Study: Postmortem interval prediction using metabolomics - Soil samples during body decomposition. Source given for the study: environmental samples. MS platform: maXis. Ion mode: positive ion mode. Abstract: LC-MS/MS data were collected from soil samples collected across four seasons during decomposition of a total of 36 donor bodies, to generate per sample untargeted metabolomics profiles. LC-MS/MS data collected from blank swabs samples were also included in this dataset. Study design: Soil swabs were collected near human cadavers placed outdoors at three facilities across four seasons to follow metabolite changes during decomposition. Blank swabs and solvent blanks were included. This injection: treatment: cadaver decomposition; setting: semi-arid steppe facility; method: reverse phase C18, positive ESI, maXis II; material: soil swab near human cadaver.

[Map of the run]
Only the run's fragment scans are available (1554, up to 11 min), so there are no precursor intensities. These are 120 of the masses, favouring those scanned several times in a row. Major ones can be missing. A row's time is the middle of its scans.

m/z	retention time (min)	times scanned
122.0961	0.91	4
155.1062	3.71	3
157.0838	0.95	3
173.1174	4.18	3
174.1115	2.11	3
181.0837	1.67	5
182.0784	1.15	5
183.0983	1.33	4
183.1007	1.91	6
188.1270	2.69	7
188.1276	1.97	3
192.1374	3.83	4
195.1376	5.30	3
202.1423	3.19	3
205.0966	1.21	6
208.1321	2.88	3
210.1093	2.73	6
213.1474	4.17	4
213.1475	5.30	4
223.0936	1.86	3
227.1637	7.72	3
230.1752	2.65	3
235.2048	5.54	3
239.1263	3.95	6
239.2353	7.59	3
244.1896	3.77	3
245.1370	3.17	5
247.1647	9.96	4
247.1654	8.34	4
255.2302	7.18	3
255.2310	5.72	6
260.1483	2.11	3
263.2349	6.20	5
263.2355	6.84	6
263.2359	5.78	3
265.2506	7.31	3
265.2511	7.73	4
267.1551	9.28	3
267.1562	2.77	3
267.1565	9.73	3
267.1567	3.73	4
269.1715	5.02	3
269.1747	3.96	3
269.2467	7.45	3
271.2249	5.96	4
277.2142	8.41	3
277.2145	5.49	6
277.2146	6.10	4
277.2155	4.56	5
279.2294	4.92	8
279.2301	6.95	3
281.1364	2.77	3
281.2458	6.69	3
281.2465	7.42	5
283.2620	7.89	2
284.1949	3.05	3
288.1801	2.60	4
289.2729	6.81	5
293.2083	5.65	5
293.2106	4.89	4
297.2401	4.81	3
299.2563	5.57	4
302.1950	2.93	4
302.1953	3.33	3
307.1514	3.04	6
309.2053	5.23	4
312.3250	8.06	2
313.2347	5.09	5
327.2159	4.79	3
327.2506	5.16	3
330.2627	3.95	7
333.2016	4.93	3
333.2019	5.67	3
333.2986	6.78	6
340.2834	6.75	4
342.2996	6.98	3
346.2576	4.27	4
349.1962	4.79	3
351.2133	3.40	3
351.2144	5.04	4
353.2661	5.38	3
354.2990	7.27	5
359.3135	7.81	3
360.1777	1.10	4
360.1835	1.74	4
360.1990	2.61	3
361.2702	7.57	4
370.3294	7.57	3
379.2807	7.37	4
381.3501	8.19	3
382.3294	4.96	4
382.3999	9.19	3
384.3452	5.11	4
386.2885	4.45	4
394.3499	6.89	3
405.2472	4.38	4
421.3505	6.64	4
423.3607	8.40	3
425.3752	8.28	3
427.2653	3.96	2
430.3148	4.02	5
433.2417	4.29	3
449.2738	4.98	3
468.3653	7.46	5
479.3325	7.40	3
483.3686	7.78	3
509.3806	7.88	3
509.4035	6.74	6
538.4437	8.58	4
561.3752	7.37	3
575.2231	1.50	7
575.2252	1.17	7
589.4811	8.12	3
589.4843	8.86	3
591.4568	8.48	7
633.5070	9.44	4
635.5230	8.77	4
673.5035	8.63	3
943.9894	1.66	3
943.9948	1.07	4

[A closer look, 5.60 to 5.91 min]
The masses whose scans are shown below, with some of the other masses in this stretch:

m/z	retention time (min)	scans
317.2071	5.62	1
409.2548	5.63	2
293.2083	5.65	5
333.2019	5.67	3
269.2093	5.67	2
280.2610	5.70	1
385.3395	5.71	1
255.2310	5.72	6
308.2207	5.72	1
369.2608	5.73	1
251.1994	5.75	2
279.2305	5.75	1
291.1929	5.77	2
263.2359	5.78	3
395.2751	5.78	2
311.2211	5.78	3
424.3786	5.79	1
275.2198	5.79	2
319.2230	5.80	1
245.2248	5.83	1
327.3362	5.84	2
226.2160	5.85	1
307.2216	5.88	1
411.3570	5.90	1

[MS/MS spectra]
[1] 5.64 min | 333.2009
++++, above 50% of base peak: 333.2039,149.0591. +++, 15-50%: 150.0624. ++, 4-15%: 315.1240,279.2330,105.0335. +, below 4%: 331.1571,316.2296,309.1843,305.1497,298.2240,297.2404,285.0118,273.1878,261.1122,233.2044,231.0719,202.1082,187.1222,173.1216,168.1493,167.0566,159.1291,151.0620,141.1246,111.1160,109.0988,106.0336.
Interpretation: Ion formula probably C20H29O4+. This scan alone may not settle the call.
Assigned peaks: 333.2039 C20H29O4+ precursor | 149.0591 C9H9O2+ | 105.0335 C7H5O+

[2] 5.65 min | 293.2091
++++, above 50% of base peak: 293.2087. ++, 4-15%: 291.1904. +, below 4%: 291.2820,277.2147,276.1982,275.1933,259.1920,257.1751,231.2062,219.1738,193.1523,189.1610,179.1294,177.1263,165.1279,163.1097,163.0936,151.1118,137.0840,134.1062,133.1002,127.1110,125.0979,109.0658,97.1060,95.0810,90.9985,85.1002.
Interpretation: Ion formula probably C18H29O3+. This scan alone may not settle the call.

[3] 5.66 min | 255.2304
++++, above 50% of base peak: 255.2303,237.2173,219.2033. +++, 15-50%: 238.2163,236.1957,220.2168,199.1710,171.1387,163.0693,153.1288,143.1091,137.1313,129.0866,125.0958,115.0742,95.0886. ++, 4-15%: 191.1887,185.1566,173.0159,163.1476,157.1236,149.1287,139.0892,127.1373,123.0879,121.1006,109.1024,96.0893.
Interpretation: Ion formula C16H31O2+; adduct and structure open.

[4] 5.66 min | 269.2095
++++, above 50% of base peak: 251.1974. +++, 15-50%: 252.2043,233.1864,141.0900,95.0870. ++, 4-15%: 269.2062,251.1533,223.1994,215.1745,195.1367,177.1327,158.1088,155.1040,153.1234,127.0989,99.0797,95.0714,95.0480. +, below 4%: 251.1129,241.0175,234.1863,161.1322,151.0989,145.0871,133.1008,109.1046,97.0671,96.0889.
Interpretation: Ion formula probably C16H29O3+. This scan alone may not settle the call.

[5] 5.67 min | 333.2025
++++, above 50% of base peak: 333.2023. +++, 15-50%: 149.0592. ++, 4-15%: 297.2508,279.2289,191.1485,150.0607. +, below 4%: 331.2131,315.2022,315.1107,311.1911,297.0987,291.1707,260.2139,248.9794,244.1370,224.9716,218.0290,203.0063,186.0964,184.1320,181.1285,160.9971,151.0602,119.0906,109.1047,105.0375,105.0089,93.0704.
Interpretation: Ion formula probably C20H29O4+. This scan alone may not settle the call.
Assigned peaks: 333.2023 C20H29O4+ precursor | 149.0592 C9H9O2+ | 93.0704 C7H9+

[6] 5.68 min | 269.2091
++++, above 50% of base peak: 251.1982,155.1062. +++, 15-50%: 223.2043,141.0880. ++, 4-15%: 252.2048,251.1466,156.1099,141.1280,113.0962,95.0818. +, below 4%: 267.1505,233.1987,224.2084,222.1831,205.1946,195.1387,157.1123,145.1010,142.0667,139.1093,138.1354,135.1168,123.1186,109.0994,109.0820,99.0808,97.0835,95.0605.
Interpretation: Ion formula C16H29O3+; adduct and structure open.
Assigned peaks: 251.1982 C16H27O2+ | 223.2043 C15H27O+ | 155.1062 C9H15O2+ | 141.1280 C9H17O+ | 113.0962 C7H13O+

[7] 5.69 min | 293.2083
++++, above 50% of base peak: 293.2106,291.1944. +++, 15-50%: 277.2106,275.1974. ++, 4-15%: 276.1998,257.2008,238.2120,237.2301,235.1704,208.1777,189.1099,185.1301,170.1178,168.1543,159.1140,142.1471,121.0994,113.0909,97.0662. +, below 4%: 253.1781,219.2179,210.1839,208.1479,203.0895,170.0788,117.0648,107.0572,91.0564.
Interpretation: Ion formula probably C18H29O3+. This scan alone may not settle the call.

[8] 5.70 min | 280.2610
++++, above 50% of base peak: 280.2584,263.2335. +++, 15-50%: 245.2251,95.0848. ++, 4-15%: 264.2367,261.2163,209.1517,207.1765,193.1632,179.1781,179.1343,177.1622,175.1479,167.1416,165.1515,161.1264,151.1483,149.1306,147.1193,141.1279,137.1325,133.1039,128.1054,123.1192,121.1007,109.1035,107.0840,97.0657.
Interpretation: Neutral losses: NH3 to 263.2335, H2O + NH3 to 245.2251.

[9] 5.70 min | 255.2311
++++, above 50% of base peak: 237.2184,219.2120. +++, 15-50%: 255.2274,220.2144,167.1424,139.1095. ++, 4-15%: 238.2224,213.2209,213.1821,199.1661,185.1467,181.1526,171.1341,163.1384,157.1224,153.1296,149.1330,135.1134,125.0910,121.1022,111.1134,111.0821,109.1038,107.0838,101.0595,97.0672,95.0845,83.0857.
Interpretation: Ion C16H31O2+, likely [M+H]+ of C16H30O2; structure open. This scan alone may not settle the call.
Assigned peaks: 237.2184 C16H29O+ | 219.2120 C16H27+ | 213.2209 C14H29O+ | 167.1424 C11H19O+ | 157.1224 C9H17O2+ | 121.1022 C9H13+ | 111.0821 C7H11O+ | 107.0838 C8H11+ | 101.0595 C5H9O2+ | 95.0845 C7H11+ | 83.0857 C6H11+
Structure candidates for C16H30O2 [M+H]+, most likely first: 5-hexadecanolide, CCCCCCCCCCCC1CCCC(=O)O1 (0.13) | not listed (0.87)

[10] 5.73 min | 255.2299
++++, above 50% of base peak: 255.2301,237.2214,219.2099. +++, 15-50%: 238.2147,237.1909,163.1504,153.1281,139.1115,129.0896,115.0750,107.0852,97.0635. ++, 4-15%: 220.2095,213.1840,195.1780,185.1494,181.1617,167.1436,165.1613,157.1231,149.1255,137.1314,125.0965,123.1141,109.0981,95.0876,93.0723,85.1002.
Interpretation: Ion formula C16H31O2+; adduct and structure open.
Assigned peaks: 255.2301 C16H31O2+ precursor | 237.2214 C16H29O+ | 219.2099 C16H27+ | 213.1840 C13H25O2+ | 167.1436 C11H19O+ | 157.1231 C9H17O2+ | 153.1281 C10H17O+ | 139.1115 C9H15O+ | 137.1314 C10H17+ | 129.0896 C7H13O2+ | 125.0965 C8H13O+ | 115.0750 C6H11O2+ | 107.0852 C8H11+ | 97.0635 C6H9O+ | 85.1002 C6H13+

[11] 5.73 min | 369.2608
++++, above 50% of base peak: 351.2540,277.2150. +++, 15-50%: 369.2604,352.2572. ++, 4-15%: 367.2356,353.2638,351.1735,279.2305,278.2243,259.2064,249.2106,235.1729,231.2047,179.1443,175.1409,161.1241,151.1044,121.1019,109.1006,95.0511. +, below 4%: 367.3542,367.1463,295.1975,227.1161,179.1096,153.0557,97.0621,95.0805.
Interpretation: Ion formula probably C21H37O5+.
Assigned peaks: 369.2604 C21H37O5+ precursor | 351.2540 C21H35O4+ | 279.2305 C18H31O2+ | 277.2150 C18H29O2+ | 259.2064 C18H27O+ | 179.1443 C12H19O+ | 121.1019 C9H13+ | 109.1006 C8H13+

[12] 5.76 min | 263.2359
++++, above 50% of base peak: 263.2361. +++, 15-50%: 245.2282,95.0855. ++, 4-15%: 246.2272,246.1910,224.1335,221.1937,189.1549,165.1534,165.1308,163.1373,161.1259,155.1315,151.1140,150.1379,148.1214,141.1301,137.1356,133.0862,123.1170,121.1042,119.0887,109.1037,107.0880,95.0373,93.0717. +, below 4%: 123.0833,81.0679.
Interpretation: Ion formula C18H31O+; adduct and structure open.

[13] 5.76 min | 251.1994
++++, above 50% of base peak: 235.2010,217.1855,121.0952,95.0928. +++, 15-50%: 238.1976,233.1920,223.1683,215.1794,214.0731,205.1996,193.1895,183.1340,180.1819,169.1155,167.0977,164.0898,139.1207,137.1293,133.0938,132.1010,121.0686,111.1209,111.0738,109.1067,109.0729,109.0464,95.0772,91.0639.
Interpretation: Neutral losses: C2H4 to 223.1683, 2 H2O to 215.1794.

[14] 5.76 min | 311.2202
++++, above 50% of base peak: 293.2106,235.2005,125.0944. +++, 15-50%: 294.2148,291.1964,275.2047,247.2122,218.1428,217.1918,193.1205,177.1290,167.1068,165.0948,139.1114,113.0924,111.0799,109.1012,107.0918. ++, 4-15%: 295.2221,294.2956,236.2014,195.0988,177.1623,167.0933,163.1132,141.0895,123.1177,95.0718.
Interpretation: Ion formula probably C18H31O4+.

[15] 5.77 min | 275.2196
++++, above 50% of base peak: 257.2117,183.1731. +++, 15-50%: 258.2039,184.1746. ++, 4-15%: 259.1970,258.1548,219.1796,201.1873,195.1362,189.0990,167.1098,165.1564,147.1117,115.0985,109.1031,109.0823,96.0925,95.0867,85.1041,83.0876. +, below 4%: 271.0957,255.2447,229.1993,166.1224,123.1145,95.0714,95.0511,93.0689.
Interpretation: A weak lead: MG 12:0, C15H30O4, [M+H]+. This scan alone may not settle the call.
Assigned peaks: 257.2117 C15H29O3+ | 195.1362 C12H19O2+ | 183.1731 C12H23O+ | 95.0867 C7H11+

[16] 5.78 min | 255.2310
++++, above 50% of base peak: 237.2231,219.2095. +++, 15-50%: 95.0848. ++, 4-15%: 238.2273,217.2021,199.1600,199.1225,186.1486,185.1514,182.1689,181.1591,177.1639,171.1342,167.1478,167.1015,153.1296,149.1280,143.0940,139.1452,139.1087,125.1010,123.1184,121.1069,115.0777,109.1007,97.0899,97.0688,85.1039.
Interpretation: Ion C16H31O2+, likely [M+H]+ of C16H30O2; structure open.
Assigned peaks: 237.2231 C16H29O+ | 219.2095 C16H27+ | 185.1514 C11H21O2+ | 181.1591 C12H21O+ | 177.1639 C13H21+ | 123.1184 C9H15+ | 109.1007 C8H13+ | 95.0848 C7H11+
Structure candidates for C16H30O2 [M+H]+, most likely first: 5-hexadecanolide, CCCCCCCCCCCC1CCCC(=O)O1 (0.15) | not listed (0.85)

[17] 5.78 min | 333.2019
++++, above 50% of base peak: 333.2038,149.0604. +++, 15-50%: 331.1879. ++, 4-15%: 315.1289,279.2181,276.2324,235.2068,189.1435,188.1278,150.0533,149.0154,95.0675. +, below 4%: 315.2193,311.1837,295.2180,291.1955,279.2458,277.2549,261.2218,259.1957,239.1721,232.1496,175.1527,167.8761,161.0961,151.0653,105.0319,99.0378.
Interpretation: Ion formula probably C20H29O4+. This scan alone may not settle the call.
Assigned peaks: 333.2038 C20H29O4+ precursor | 261.2218 C18H29O+ | 235.2068 C16H27O+ | 161.0961 C11H13O+ | 149.0604 C9H9O2+ | 105.0319 C7H5O+

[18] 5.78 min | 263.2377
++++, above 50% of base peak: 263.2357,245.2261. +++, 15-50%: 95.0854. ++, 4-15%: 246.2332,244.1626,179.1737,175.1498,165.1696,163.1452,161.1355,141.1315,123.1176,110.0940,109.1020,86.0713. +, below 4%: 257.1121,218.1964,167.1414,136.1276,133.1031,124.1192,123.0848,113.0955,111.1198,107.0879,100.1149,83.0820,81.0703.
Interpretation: Ion formula C18H31O+; adduct and structure open.
Assigned peaks: 263.2357 C18H31O+ precursor | 245.2261 C18H29+ | 175.1498 C13H19+ | 167.1414 C11H19O+ | 123.1176 C9H15+ | 113.0955 C7H13O+ | 109.1020 C8H13+ | 95.0854 C7H11+ | 81.0703 C6H9+

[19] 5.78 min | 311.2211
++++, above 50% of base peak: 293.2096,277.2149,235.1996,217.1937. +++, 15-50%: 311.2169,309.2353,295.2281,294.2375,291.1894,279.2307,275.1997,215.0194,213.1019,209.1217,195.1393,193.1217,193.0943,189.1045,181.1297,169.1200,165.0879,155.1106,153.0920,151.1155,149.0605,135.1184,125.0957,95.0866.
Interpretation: Ion formula probably C18H31O4+.

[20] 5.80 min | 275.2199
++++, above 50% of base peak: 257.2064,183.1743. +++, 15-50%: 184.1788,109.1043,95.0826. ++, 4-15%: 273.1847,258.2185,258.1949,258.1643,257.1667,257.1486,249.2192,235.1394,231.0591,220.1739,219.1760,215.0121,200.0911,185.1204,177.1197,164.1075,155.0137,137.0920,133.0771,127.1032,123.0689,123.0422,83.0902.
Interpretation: Ion formula probably C15H31O4+.

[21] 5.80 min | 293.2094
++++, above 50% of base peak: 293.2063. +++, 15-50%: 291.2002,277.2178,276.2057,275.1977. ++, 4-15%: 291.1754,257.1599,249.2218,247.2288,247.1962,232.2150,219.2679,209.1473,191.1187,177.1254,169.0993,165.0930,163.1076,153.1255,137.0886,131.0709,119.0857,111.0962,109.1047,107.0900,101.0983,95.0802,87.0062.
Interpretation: Neutral losses: H2O to 275.1977, CO2 to 249.2218. Tentative formulas, best first: C18H29O3+, score 0.92. Assuming C18H29O3+: assigned product ions: 275.1977 C18H27O2+, 249.2218 C17H29O+, 177.1254 C12H17O+, 153.1255 C10H17O+, 131.0709 C6H11O3+, 119.0857 C9H11+, 87.0062 C3H3O3+.

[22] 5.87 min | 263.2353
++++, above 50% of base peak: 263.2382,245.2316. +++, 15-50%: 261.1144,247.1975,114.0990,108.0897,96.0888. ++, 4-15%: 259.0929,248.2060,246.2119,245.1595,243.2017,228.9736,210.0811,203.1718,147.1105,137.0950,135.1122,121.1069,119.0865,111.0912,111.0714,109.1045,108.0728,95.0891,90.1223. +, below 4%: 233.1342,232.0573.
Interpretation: Ion formula probably C18H31O+. This scan alone may not settle the call.

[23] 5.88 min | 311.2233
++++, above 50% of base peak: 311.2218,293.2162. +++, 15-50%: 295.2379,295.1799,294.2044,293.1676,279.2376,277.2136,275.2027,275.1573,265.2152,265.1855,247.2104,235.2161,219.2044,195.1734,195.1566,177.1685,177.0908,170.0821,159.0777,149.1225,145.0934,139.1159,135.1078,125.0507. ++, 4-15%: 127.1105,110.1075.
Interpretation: Ion formula probably C18H31O4+. This scan alone may not settle the call. Much of the strong signal is not assigned to this ion.

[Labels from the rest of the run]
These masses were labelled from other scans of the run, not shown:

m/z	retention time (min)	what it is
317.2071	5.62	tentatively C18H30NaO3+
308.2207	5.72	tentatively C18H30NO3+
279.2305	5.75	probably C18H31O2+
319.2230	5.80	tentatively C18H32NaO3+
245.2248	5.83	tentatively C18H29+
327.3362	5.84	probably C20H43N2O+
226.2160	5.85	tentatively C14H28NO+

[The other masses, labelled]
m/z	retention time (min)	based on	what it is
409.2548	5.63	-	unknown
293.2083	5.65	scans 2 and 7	tentatively C18H29O3+
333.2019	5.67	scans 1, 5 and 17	tentatively C20H29O4+
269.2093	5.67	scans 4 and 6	tentatively C16H29O3+
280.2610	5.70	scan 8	unknown
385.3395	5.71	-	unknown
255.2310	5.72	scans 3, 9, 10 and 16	probably C16H30O2 [M+H]+
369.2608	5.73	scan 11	tentatively C21H37O5+
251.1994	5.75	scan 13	unknown
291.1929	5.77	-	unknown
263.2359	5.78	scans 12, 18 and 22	probably C18H31O+
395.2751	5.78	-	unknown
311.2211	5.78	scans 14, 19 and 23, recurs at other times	tentatively C18H31O4+ (perhaps background, or a peak's tail)
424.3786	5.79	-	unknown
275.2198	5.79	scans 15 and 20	tentatively MG 12:0, C15H30O4 [M+H]+
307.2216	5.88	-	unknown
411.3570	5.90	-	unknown